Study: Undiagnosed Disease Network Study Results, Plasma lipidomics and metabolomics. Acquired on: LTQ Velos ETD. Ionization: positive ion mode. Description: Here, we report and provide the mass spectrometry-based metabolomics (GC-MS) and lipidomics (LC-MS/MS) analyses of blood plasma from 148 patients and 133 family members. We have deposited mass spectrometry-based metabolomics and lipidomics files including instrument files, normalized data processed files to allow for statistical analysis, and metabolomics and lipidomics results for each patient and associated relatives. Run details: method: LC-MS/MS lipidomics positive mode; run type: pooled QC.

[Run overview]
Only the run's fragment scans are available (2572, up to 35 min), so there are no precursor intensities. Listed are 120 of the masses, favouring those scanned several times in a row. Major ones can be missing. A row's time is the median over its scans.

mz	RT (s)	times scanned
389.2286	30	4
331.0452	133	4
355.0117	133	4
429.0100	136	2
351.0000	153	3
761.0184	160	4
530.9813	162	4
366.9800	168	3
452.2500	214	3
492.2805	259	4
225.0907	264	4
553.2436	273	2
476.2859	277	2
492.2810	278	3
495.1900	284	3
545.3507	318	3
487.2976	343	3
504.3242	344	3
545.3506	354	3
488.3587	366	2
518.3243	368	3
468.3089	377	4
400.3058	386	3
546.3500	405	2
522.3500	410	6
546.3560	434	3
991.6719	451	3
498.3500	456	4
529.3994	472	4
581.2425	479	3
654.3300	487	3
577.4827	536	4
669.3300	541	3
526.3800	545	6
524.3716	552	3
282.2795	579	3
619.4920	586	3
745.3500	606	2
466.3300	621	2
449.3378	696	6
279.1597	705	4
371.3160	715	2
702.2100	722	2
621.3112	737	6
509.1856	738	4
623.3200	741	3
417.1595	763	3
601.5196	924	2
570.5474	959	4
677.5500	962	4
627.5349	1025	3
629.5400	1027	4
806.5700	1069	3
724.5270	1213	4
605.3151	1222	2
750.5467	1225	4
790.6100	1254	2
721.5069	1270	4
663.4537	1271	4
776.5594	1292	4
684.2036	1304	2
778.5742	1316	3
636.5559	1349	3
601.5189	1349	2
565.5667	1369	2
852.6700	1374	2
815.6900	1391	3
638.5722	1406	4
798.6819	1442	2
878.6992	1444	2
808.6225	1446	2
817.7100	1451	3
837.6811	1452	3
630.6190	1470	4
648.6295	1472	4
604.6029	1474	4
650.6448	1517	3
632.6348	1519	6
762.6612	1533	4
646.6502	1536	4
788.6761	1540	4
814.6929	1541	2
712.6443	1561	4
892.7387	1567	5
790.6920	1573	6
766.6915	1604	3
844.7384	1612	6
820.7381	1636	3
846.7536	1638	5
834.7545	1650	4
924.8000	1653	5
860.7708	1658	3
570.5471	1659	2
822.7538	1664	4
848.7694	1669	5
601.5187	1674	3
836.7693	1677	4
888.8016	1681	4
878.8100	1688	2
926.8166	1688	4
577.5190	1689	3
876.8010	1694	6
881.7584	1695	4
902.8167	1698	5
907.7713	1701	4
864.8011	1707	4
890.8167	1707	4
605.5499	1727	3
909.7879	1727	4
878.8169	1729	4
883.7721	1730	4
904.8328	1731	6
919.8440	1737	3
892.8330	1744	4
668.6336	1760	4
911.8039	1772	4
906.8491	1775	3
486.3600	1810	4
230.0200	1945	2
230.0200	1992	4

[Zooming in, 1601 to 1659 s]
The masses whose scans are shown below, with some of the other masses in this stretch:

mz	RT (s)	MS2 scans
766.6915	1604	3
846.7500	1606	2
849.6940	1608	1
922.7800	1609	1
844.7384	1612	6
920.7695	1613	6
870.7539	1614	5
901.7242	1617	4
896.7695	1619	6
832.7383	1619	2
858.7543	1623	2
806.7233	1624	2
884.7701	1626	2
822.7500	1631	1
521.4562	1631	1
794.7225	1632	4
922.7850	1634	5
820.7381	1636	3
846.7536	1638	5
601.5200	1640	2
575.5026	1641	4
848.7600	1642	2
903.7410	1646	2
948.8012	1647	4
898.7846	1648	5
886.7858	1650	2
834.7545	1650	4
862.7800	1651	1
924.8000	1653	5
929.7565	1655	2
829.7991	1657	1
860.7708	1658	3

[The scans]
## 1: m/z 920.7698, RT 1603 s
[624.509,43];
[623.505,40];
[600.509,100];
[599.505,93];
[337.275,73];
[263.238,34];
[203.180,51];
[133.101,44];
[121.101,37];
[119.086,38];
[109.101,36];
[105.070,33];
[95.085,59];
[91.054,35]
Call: triacylglycerol; TG 56:8; C59H98O6; [M+NH4]+.

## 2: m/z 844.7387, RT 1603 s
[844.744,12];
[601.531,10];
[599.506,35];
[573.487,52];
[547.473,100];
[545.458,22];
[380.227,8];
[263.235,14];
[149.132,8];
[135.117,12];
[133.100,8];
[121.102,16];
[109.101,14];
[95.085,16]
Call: [M+NH4]+ of TG 50:4, C53H94O6 (rule-based lipid annotation). Sum composition; the individual chains are not resolved.

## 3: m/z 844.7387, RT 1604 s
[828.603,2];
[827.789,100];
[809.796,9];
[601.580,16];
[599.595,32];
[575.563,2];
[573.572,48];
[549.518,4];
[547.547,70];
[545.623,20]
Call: Tentative composition C53H98NO6+.

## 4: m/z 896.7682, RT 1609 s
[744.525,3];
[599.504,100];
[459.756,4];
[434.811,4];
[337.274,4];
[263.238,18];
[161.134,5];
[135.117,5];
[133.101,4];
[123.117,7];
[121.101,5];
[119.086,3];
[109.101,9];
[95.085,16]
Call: Assigned product ions: 599.504 C39H67O4+, 263.238 C18H31O+, 95.085 C7H11+. [M+NH4]+ of TG 54:6, C57H98O6 (rule-based lipid annotation). Sum composition; the individual chains are not resolved.

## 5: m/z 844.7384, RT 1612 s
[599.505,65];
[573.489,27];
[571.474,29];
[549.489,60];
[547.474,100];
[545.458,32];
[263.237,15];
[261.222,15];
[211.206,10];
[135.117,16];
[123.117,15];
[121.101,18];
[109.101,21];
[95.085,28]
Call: Level 3: TG 50:4 | C53H94O6 | [M+NH4]+.

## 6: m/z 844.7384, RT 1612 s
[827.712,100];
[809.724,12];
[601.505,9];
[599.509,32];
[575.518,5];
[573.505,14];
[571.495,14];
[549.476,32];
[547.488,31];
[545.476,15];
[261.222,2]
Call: Fragment formulas: 827.712 C53H95O6+, 571.495 C34H67O6+. Composition C53H98NO6+; not identified further. (p = 0.92) Class: Glycerolipids.

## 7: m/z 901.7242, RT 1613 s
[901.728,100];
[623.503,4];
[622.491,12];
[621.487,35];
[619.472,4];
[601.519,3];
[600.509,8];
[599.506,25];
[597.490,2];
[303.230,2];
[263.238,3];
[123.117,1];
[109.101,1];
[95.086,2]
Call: Appears at about the same time as scan 4, and together they fit one molecule, C57H98O6, as [M+NH4]+ there and [M+Na]+ here. So this ion is probably C57H98NaO6+.

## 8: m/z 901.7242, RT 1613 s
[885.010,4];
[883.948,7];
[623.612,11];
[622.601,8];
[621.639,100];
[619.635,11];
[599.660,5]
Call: Appears at about the same time as scan 4, and the two masses fit one molecule, C57H98O6, as [M+NH4]+ there and [M+Na]+ here. That would make the ion C57H98NaO6+.

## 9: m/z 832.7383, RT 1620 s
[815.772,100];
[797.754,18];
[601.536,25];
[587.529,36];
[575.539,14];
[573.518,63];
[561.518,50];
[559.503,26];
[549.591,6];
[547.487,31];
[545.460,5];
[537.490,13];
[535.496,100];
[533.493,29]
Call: Fragments: 575.539 C38H71O3+, 533.493 C35H65O3+. Tentative composition C52H98NO6+. Much of the strong signal is not assigned to this ion.

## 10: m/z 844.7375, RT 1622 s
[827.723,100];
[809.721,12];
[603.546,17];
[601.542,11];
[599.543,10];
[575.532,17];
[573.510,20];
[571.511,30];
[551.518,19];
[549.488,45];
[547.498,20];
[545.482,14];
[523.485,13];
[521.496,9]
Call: Peaks explained: 573.510 C34H69O6+, 571.511 C38H67O3+, 549.488 C35H65O4+. Tentative composition C53H98NO6+. (p = 0.87) Class: Glycerolipids.

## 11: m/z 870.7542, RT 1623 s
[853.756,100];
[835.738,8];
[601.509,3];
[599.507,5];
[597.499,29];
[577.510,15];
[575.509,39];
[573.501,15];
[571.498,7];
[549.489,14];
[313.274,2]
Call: Tentative composition C55H100NO6+. (p = 0.83)

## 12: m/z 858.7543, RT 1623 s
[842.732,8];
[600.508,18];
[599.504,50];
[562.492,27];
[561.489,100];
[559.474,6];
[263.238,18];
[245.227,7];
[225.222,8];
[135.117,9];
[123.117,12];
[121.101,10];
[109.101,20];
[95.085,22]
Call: Lipid: TG 51:4 (C54H96O6, [M+NH4]+).

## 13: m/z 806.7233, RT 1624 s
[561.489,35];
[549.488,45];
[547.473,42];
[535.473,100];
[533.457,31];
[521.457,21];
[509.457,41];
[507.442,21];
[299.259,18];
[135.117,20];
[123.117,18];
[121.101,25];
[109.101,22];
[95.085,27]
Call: Fragment formulas: 549.488 C35H65O4+, 535.473 C34H63O4+. Level 3: TG 47:2 | C50H92O6 | [M+NH4]+. Only the total of carbons and double bonds is known.

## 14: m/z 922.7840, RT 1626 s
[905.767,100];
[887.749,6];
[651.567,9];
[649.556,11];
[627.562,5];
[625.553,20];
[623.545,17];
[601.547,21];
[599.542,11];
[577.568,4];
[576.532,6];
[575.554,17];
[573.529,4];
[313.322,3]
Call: Assigned ions: 649.556 C44H73O3+, 625.553 C42H73O3+, 575.554 C42H71+. Tentative composition C59H104NO6+.

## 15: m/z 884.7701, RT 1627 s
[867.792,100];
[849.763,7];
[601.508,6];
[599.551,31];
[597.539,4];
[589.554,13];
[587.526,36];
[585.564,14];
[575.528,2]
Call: Tentative composition C56H102NO6+. Much of the strong signal is not assigned to this ion.

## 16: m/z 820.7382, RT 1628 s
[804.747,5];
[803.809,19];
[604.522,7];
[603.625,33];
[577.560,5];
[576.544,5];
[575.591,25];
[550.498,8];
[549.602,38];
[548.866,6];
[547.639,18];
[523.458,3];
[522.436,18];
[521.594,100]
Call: Tentative composition C51H98NO6+.

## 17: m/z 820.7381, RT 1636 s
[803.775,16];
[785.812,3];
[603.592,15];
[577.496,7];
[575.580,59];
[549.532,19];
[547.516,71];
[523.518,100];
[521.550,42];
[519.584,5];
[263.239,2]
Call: Composition C51H98NO6+; not identified further. A better scan would help confirm this.

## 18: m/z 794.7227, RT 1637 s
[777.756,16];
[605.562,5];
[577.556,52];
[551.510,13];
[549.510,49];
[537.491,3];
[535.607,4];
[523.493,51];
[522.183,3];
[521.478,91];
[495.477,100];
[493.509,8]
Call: Peaks explained: 577.556 C38H73O3+, 495.477 C32H63O3+. Tentative composition C49H96NO6+. (p = 0.85)

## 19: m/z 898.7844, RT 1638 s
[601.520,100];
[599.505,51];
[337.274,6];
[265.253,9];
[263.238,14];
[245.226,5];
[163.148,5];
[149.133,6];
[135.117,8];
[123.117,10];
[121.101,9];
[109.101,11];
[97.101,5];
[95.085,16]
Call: [M+NH4]+ of TG 54:5, C57H100O6 (rule-based lipid annotation).

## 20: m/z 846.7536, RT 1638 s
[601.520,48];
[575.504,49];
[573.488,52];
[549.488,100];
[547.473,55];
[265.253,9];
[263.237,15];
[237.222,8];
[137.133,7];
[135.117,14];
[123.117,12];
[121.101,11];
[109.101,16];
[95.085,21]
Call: Peaks explained: 575.504 C37H67O4+, 573.488 C37H65O4+, 549.488 C35H65O4+, 547.473 C35H63O4+. Level 3: TG 50:3 | C53H96O6 | [M+NH4]+.

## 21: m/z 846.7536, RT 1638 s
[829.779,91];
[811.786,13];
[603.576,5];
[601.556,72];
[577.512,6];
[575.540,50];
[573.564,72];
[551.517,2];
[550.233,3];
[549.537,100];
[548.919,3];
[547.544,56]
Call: Composition C53H100NO6+; not identified further. (p = 0.97) Class: Glycerolipids. A better scan would help confirm this.

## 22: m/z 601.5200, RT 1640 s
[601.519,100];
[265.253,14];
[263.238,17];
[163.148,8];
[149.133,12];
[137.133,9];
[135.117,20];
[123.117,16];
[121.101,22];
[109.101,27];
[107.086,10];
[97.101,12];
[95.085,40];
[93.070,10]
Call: Ion C39H69O4+, likely [M+H-H2O]+ of C39H70O5; structure open. (p = 0.85)

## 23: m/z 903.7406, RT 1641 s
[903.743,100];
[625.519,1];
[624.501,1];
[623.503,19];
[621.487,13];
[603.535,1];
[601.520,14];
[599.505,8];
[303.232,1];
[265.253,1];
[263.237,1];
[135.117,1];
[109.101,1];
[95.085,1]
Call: Elutes with scan 19, and the two masses fit one molecule, C57H100O6, as [M+NH4]+ there and [M+Na]+ here. The ion is then C57H100NaO6+.

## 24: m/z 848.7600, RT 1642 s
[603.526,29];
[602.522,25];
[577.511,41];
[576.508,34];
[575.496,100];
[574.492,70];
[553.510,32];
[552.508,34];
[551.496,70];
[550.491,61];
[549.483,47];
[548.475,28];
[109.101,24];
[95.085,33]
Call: Tentative composition C53H100NO6+. The selected precursor is its M+2 isotope peak.

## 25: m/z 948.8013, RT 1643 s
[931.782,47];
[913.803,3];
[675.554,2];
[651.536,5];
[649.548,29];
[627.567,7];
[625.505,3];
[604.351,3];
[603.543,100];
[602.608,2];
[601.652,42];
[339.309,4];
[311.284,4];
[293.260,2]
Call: Composition C61H106NO6+; not identified further. (p = 1.00) Class: Glycerolipids.

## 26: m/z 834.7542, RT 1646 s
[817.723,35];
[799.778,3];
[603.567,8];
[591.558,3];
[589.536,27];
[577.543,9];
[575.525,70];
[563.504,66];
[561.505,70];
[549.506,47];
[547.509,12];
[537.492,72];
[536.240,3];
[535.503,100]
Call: Fragment formulas: 575.525 C34H71O6+, 563.504 C36H67O4+. Composition C52H100NO6+; not identified further.

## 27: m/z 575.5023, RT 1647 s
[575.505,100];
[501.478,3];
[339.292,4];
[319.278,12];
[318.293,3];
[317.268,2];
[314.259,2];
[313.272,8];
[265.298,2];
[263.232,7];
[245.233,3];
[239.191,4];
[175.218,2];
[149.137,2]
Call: Tentative composition C37H67O4+.

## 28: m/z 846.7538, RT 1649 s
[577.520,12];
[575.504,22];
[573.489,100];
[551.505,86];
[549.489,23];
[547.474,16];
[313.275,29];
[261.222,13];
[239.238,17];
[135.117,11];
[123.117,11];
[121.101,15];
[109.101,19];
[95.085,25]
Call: Lipid: TG 50:3 (C53H96O6, [M+NH4]+). Sum composition; the individual chains are not resolved.

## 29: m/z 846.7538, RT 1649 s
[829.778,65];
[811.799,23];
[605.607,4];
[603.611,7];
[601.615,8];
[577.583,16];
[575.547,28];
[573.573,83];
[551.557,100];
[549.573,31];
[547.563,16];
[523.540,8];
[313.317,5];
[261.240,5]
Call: Assigned ions: 603.611 C41H79O2+, 551.557 C40H71+. Tentative composition C53H100NO6+.

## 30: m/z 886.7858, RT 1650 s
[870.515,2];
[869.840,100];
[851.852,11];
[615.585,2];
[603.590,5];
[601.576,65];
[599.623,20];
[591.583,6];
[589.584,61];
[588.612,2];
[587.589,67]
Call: Composition C56H104NO6+; not identified further. A better scan would help confirm this.

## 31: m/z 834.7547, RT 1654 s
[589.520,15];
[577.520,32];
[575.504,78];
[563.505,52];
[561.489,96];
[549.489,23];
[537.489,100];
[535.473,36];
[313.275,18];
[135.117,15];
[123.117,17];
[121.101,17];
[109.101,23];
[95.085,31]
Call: Lipid: TG 49:2 (C52H96O6, [M+NH4]+). Only the total of carbons and double bonds is known.

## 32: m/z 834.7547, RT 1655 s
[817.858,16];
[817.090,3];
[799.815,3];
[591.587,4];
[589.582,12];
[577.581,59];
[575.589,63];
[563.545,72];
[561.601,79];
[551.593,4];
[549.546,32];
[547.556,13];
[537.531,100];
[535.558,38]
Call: Composition C52H100NO6+; not identified further. A better scan would help confirm this.

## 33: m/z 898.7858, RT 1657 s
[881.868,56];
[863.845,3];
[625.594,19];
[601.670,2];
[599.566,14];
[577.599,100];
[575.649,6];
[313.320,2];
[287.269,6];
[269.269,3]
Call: Tentative composition C57H104NO6+.

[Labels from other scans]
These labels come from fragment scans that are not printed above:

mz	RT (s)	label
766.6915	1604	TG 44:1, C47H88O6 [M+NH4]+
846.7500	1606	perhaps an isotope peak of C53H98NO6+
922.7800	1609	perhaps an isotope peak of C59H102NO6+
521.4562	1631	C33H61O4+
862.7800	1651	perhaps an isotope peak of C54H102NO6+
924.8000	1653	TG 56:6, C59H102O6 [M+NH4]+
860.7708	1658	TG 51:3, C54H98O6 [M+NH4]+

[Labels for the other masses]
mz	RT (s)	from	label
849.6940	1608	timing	probably [M+Na]+ of the molecule that gives 844.7384 (TG 50:4)
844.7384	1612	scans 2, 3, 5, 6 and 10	TG 50:4, C53H94O6 [M+NH4]+
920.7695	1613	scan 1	TG 56:8, C59H98O6 [M+NH4]+
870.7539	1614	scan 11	tentatively C55H100NO6+
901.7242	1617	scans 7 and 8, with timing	probably [M+Na]+ of the molecule that gives 896.7695 (TG 54:6)
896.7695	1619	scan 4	TG 54:6, C57H98O6 [M+NH4]+
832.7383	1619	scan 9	tentatively C52H98NO6+ (the spectrum may be mixed)
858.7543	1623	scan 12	TG 51:4, C54H96O6 [M+NH4]+
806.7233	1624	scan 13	TG 47:2, C50H92O6 [M+NH4]+
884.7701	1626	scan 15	tentatively C56H102NO6+ (the spectrum may be mixed)
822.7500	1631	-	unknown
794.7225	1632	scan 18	tentatively C49H96NO6+
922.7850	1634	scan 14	tentatively C59H104NO6+
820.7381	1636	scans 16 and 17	tentatively C51H98NO6+
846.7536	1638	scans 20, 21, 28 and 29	TG 50:3, C53H96O6 [M+NH4]+
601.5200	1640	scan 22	probably C39H70O5 [M+H-H2O]+
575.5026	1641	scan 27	tentatively C37H67O4+
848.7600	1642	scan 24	perhaps an isotope peak of C53H100NO6+
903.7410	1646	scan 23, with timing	probably [M+Na]+ of the molecule that gives 898.7846 (TG 54:5)
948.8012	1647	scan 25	C61H106NO6+
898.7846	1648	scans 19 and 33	TG 54:5, C57H100O6 [M+NH4]+
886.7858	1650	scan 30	probably C56H104NO6+
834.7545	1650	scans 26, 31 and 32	TG 49:2, C52H96O6 [M+NH4]+
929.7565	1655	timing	probably [M+Na]+ of the molecule that gives 924.8000 (TG 56:6)
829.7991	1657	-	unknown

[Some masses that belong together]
- At 1612 s, 2 masses probably come from one molecule, TG 50:4 (C53H94O6): 844.7384 [M+NH4]+ and 849.6940 [M+Na]+.
- At 1619 s, 2 masses probably come from one molecule, TG 54:6 (C57H98O6): 896.7695 [M+NH4]+ and 901.7242 [M+Na]+.
- At 1648 s, 2 masses probably come from one molecule, TG 54:5 (C57H100O6): 898.7846 [M+NH4]+ and 903.7410 [M+Na]+.
- At 1653 s, 2 masses probably come from one molecule, TG 56:6 (C59H102O6): 924.8000 [M+NH4]+ and 929.7565 [M+Na]+.